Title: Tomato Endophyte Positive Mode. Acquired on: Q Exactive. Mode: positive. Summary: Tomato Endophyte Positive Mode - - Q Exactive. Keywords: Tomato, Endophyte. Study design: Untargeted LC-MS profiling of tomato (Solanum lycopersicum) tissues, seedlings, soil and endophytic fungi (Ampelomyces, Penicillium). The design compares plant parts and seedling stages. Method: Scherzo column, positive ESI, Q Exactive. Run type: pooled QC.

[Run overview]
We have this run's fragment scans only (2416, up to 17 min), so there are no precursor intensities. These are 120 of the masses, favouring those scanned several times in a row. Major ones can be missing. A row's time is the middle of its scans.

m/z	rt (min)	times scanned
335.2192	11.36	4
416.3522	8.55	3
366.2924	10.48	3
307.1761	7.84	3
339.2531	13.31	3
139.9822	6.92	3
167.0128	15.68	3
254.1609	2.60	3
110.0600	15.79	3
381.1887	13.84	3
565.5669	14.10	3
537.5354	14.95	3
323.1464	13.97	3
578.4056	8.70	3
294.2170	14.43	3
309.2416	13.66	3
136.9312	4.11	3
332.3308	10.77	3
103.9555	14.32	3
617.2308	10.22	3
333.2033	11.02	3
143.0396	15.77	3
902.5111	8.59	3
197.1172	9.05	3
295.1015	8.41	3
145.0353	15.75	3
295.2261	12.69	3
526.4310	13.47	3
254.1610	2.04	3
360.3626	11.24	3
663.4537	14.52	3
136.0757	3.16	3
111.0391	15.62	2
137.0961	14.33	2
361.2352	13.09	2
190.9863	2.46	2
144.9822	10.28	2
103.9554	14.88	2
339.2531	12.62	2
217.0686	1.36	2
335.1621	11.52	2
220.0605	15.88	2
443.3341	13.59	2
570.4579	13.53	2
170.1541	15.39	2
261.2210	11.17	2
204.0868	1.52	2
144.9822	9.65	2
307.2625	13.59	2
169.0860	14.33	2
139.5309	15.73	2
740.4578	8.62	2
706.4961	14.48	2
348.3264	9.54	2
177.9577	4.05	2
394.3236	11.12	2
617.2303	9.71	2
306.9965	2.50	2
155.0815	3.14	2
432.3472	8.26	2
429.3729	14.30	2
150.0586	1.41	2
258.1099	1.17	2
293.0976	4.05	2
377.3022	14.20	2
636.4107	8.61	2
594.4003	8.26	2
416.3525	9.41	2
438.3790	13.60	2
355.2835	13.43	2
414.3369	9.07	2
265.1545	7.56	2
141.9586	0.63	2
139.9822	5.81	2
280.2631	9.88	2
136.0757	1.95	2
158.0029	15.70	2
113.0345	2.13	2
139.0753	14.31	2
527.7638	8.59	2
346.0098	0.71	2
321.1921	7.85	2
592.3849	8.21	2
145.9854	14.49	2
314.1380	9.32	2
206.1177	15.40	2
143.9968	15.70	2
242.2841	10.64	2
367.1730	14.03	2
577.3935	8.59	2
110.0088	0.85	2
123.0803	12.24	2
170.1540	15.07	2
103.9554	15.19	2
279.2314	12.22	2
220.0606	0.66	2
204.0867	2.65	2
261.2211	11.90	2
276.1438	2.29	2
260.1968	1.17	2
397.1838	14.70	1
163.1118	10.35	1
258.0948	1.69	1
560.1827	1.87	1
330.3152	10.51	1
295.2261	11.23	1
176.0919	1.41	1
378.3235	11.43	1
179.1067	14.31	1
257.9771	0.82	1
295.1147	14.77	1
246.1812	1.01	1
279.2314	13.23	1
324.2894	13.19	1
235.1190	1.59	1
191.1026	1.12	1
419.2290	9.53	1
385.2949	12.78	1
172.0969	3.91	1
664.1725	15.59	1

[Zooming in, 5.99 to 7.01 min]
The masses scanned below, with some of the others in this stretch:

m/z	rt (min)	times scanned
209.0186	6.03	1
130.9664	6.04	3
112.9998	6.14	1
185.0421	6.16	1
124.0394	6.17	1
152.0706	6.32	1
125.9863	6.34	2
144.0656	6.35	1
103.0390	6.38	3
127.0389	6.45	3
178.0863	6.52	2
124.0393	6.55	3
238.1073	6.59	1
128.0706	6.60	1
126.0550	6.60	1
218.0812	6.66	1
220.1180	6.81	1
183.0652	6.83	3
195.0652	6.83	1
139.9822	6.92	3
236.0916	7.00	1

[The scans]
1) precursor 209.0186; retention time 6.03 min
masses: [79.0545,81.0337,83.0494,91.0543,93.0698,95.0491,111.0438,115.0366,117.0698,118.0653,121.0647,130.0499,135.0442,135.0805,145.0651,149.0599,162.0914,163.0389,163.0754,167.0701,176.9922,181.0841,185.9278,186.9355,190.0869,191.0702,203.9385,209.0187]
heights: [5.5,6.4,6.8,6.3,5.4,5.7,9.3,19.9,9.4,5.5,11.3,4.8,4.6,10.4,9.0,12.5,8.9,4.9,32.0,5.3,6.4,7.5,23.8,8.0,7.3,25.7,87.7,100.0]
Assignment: Composition C4H11NaO6P+; not identified further. A better scan would help confirm this.

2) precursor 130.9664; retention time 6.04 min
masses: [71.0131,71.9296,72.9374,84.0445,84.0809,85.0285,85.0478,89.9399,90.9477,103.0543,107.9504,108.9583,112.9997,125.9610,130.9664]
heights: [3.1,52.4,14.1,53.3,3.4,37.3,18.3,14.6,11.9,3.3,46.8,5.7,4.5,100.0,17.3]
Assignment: Probably not a sample metabolite as such: iron adduct ion, FeC2H5NO2+. Estimated probability 0.97.

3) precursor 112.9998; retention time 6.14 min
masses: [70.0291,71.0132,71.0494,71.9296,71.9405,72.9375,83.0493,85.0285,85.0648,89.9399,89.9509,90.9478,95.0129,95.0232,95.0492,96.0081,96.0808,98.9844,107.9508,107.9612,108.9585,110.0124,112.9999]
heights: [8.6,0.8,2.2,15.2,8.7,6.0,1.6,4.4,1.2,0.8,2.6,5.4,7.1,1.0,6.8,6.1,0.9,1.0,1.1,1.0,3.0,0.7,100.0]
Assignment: Best ion formula, uncertain: CH6O4P+. A better scan would help confirm this.

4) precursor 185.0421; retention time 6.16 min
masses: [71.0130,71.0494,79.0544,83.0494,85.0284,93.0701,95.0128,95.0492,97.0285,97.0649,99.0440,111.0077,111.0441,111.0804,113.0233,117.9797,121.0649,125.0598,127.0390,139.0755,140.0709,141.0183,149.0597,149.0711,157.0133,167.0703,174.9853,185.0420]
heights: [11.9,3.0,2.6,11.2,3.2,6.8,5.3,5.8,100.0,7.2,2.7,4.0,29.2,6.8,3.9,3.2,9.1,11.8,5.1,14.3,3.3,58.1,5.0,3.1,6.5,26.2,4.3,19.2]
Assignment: Best ion formula, uncertain: C6H10NaO5+. A better scan would help confirm this. Estimated probability 0.76.
Structure candidates for C6H10O5 [M+Na]+, most likely first: Meglutol, CC(O)(CC(=O)O)CC(=O)O, p=4% | 1,6-anhydro-b-glucose, OC1C2COC(O2)C(O)C1O, p=3% | conduritol b epoxide, OC1C(O)C(O)C2OC2C1O, p=3% | none of these, p=90%

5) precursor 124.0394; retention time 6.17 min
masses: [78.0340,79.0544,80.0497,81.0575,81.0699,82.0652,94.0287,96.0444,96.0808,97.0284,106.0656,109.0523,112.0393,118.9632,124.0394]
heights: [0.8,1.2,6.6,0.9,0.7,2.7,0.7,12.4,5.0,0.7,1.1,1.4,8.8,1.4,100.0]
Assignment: Losses from the precursor: CO to 96.0444, CO2 to 80.0497. C6H6NO2+; most likely C6H5NO2 as [M+H]+. No structure assigned. Estimated probability 0.76.

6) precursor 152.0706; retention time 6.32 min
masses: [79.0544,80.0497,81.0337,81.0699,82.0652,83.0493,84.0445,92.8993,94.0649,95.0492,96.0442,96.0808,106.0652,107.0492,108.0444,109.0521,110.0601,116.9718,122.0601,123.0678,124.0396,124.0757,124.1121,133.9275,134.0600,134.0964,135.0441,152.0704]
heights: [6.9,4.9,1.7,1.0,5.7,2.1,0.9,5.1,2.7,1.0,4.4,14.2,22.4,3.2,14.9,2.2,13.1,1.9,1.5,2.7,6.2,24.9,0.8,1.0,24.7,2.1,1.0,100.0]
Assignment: Composition C8H10NO2+; not identified further. Estimated probability 1.00.

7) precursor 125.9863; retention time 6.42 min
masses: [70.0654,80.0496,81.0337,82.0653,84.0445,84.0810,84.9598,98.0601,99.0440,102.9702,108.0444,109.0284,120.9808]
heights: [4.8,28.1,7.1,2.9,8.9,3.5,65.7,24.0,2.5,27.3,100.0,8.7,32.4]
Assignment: Probably not a sample metabolite as such: calcium adduct ion, CaC3H4NO2+. Estimated probability 0.65.

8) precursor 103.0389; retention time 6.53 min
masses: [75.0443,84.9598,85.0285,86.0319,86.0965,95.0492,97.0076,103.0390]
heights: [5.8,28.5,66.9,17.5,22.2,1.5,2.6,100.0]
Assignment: Losses from the precursor: H2O to 85.0285. Fragments with one fitting formula: 85.0285 C4H5O2+, 75.0443 C3H7O2+. No formula scored well. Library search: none.

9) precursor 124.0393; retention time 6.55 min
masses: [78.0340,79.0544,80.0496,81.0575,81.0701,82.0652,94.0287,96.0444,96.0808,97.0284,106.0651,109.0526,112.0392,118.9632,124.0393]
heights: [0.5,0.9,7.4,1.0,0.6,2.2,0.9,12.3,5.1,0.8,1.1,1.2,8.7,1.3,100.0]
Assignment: Losses from the precursor: CO to 96.0444, CO2 to 80.0496. C6H6NO2+; most likely C6H5NO2 as [M+H]+. No structure assigned. Estimated probability 0.77.

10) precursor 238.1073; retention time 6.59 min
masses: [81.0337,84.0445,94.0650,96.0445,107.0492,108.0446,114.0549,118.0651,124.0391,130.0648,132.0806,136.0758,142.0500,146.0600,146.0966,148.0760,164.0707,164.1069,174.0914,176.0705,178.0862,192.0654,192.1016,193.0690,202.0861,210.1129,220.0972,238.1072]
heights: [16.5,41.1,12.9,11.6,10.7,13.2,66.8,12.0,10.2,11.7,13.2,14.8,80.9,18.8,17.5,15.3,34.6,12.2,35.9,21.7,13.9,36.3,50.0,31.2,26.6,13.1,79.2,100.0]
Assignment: Composition C12H16NO4+; not identified further. Estimated probability 0.98.

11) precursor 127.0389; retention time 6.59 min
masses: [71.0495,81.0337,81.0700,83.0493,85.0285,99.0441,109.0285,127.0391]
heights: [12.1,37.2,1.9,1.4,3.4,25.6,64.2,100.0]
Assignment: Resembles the [M+H]+ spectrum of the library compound (Cc1cc(O)c(C)o1, m/z 113.0597); the precursor differs by +O -H2. Ion C6H7O3+, neutral C6H6O3. Most simply CH2 oxidized to a carbonyl, position undetermined. Treat the relationship as a lead only.

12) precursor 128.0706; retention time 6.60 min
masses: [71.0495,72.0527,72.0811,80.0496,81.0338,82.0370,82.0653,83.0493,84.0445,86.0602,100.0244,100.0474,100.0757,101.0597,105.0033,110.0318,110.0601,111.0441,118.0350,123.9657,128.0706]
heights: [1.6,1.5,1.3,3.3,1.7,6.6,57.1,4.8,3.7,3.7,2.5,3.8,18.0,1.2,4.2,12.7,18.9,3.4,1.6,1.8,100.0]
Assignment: Composition C6H10NO2+; not identified further. Estimated probability 1.00.

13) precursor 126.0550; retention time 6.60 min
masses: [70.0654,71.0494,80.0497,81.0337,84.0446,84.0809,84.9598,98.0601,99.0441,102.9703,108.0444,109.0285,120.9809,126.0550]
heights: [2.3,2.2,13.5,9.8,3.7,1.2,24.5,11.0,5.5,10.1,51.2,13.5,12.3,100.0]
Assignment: C6H8NO2+; most likely C6H7NO2 as [M+H]+. No structure assigned. Estimated probability 0.94. Class: Phenols.
Structure candidates for C6H7NO2 [M+H]+, most likely first: 4-aminobenzene-1,3-diol, Nc1ccc(O)cc1O, p=7% | 4-Aminocatechol, Nc1ccc(O)c(O)c1, p=7% | 3-aminobenzene-1,2-diol, Nc1cccc(O)c1O, p=7% | 2-aminobenzene-1,3-diol, Nc1c(O)cccc1O, p=5% | aminohydroquinone, Nc1cc(O)ccc1O, p=4% | none of these, p=70%

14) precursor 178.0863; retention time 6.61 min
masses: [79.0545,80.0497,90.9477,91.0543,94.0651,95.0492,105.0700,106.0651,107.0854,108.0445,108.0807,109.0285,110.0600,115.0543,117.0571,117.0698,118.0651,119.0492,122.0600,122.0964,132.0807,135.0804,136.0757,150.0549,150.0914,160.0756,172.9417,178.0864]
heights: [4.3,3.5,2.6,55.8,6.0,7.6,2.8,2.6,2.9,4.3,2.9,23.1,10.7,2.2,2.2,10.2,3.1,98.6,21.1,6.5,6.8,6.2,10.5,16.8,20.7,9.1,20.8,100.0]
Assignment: Composition C10H12NO2+; not identified further. Estimated probability 1.00.

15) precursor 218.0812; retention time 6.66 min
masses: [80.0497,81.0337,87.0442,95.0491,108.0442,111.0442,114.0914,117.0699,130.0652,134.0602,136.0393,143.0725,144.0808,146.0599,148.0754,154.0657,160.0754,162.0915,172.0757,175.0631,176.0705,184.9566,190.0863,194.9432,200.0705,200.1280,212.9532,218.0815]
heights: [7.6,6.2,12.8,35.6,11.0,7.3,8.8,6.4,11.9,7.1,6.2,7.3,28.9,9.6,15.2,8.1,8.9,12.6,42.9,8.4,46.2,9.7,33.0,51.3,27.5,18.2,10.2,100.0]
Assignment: Losses from the precursor: CO to 190.0863, C2H2O to 176.0705, CH2O2 to 172.0757, C2H2O3 to 144.0808. Composition C12H12NO3+; not identified further. Estimated probability 0.99.
Structure candidates, most likely first: O=Cc1ccc(CO)n1Cc1ccc(CO)o1 as [M+H-H2O]+, p=19% | 7-hydroxy-4,4a,6,7-tetrahydrophenoxazin-3-one, O=C1C=CC2=NC3=C(CC(O)C=C3)OC2C1 as [M+H]+, p=3% | none of these, p=78%

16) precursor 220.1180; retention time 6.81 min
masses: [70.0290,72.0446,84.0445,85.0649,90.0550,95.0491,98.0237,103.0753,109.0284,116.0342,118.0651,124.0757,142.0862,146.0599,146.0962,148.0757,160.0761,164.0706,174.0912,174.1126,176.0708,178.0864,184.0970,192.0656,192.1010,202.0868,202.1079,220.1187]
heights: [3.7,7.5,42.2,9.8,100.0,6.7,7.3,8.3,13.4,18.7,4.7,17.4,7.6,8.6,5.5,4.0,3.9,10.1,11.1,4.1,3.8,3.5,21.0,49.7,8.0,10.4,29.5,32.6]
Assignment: Losses from the precursor: H2O to 202.1079, 2 H2O to 184.0970. Tentatively pantothenic acid, CC(C)(CO)C(O)C(=O)NCCC(=O)O (C9H17NO5, [M+H]+). Estimated probability 0.58.
Structure candidates for C9H17NO5 [M+H]+, most likely first: pantothenic acid, CC(C)(CO)C(O)C(=O)NCCC(=O)O, p=58% | CC(C)(CO)C(O)C(=O)OCCC(N)=O, p=8% | 3-[(3,5-dihydroxy-3-methylpentanoyl)amino]propanoic acid, CC(O)(CCO)CC(=O)NCCC(=O)O, p=4% | none of these, p=30%

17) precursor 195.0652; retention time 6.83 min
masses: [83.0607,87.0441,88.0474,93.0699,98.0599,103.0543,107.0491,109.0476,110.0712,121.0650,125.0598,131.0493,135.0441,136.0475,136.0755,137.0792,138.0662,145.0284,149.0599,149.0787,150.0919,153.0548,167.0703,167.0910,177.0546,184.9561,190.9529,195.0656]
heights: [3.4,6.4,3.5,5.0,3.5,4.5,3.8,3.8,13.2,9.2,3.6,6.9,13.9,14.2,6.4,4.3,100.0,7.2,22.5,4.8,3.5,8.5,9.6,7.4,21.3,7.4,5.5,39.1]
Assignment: Losses from the precursor: H2O to 177.0546, CH2O2 to 149.0599, C2H4O2 to 135.0441. Composition C10H11O4+; not identified further.

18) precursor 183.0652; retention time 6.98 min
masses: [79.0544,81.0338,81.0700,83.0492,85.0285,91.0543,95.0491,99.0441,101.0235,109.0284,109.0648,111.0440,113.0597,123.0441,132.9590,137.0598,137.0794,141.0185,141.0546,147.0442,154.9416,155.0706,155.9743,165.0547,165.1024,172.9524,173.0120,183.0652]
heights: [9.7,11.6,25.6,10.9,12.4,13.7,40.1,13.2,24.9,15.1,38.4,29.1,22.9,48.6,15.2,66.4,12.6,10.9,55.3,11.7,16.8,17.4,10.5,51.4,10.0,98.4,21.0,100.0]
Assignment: Losses from the precursor: H2O to 165.0547, C2H2O to 141.0546, CH2O2 to 137.0598, C2H4O2 to 123.0441. Composition C9H11O4+; not identified further. Estimated probability 0.99.

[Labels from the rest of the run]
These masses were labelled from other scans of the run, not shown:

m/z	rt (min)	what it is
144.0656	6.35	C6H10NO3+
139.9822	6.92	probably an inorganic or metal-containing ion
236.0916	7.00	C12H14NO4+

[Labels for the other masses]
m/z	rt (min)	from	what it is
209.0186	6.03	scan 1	probably C4H11NaO6P+
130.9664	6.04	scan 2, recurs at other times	probably an iron adduct ion (perhaps background, or a peak's tail)
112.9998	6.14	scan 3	tentatively CH6O4P+
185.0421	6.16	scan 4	tentatively C6H10NaO5+
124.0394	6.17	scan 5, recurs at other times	probably C6H5NO2 [M+H]+ (perhaps background, or a peak's tail)
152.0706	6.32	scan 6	C8H10NO2+
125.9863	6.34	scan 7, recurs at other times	probably a calcium adduct ion (perhaps background, or a peak's tail)
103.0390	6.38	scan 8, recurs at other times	unknown (perhaps background, or a peak's tail)
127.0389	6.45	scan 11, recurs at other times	probably C6H6O3 [M+H]+ (perhaps background, or a peak's tail)
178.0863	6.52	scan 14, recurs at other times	C10H12NO2+ (perhaps background, or a peak's tail)
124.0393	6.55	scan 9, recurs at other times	probably C6H5NO2 [M+H]+ (perhaps background, or a peak's tail)
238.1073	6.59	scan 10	C12H16NO4+
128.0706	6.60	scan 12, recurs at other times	C6H10NO2+ (perhaps background, or a peak's tail)
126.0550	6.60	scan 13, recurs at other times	probably C6H7NO2 [M+H]+ (perhaps background, or a peak's tail)
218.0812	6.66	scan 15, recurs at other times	C12H12NO3+ (perhaps background, or a peak's tail)
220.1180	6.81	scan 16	tentatively pantothenic acid, C9H17NO5 [M+H]+
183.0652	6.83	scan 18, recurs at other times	C9H11O4+ (perhaps background, or a peak's tail)
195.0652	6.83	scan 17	probably C10H11O4+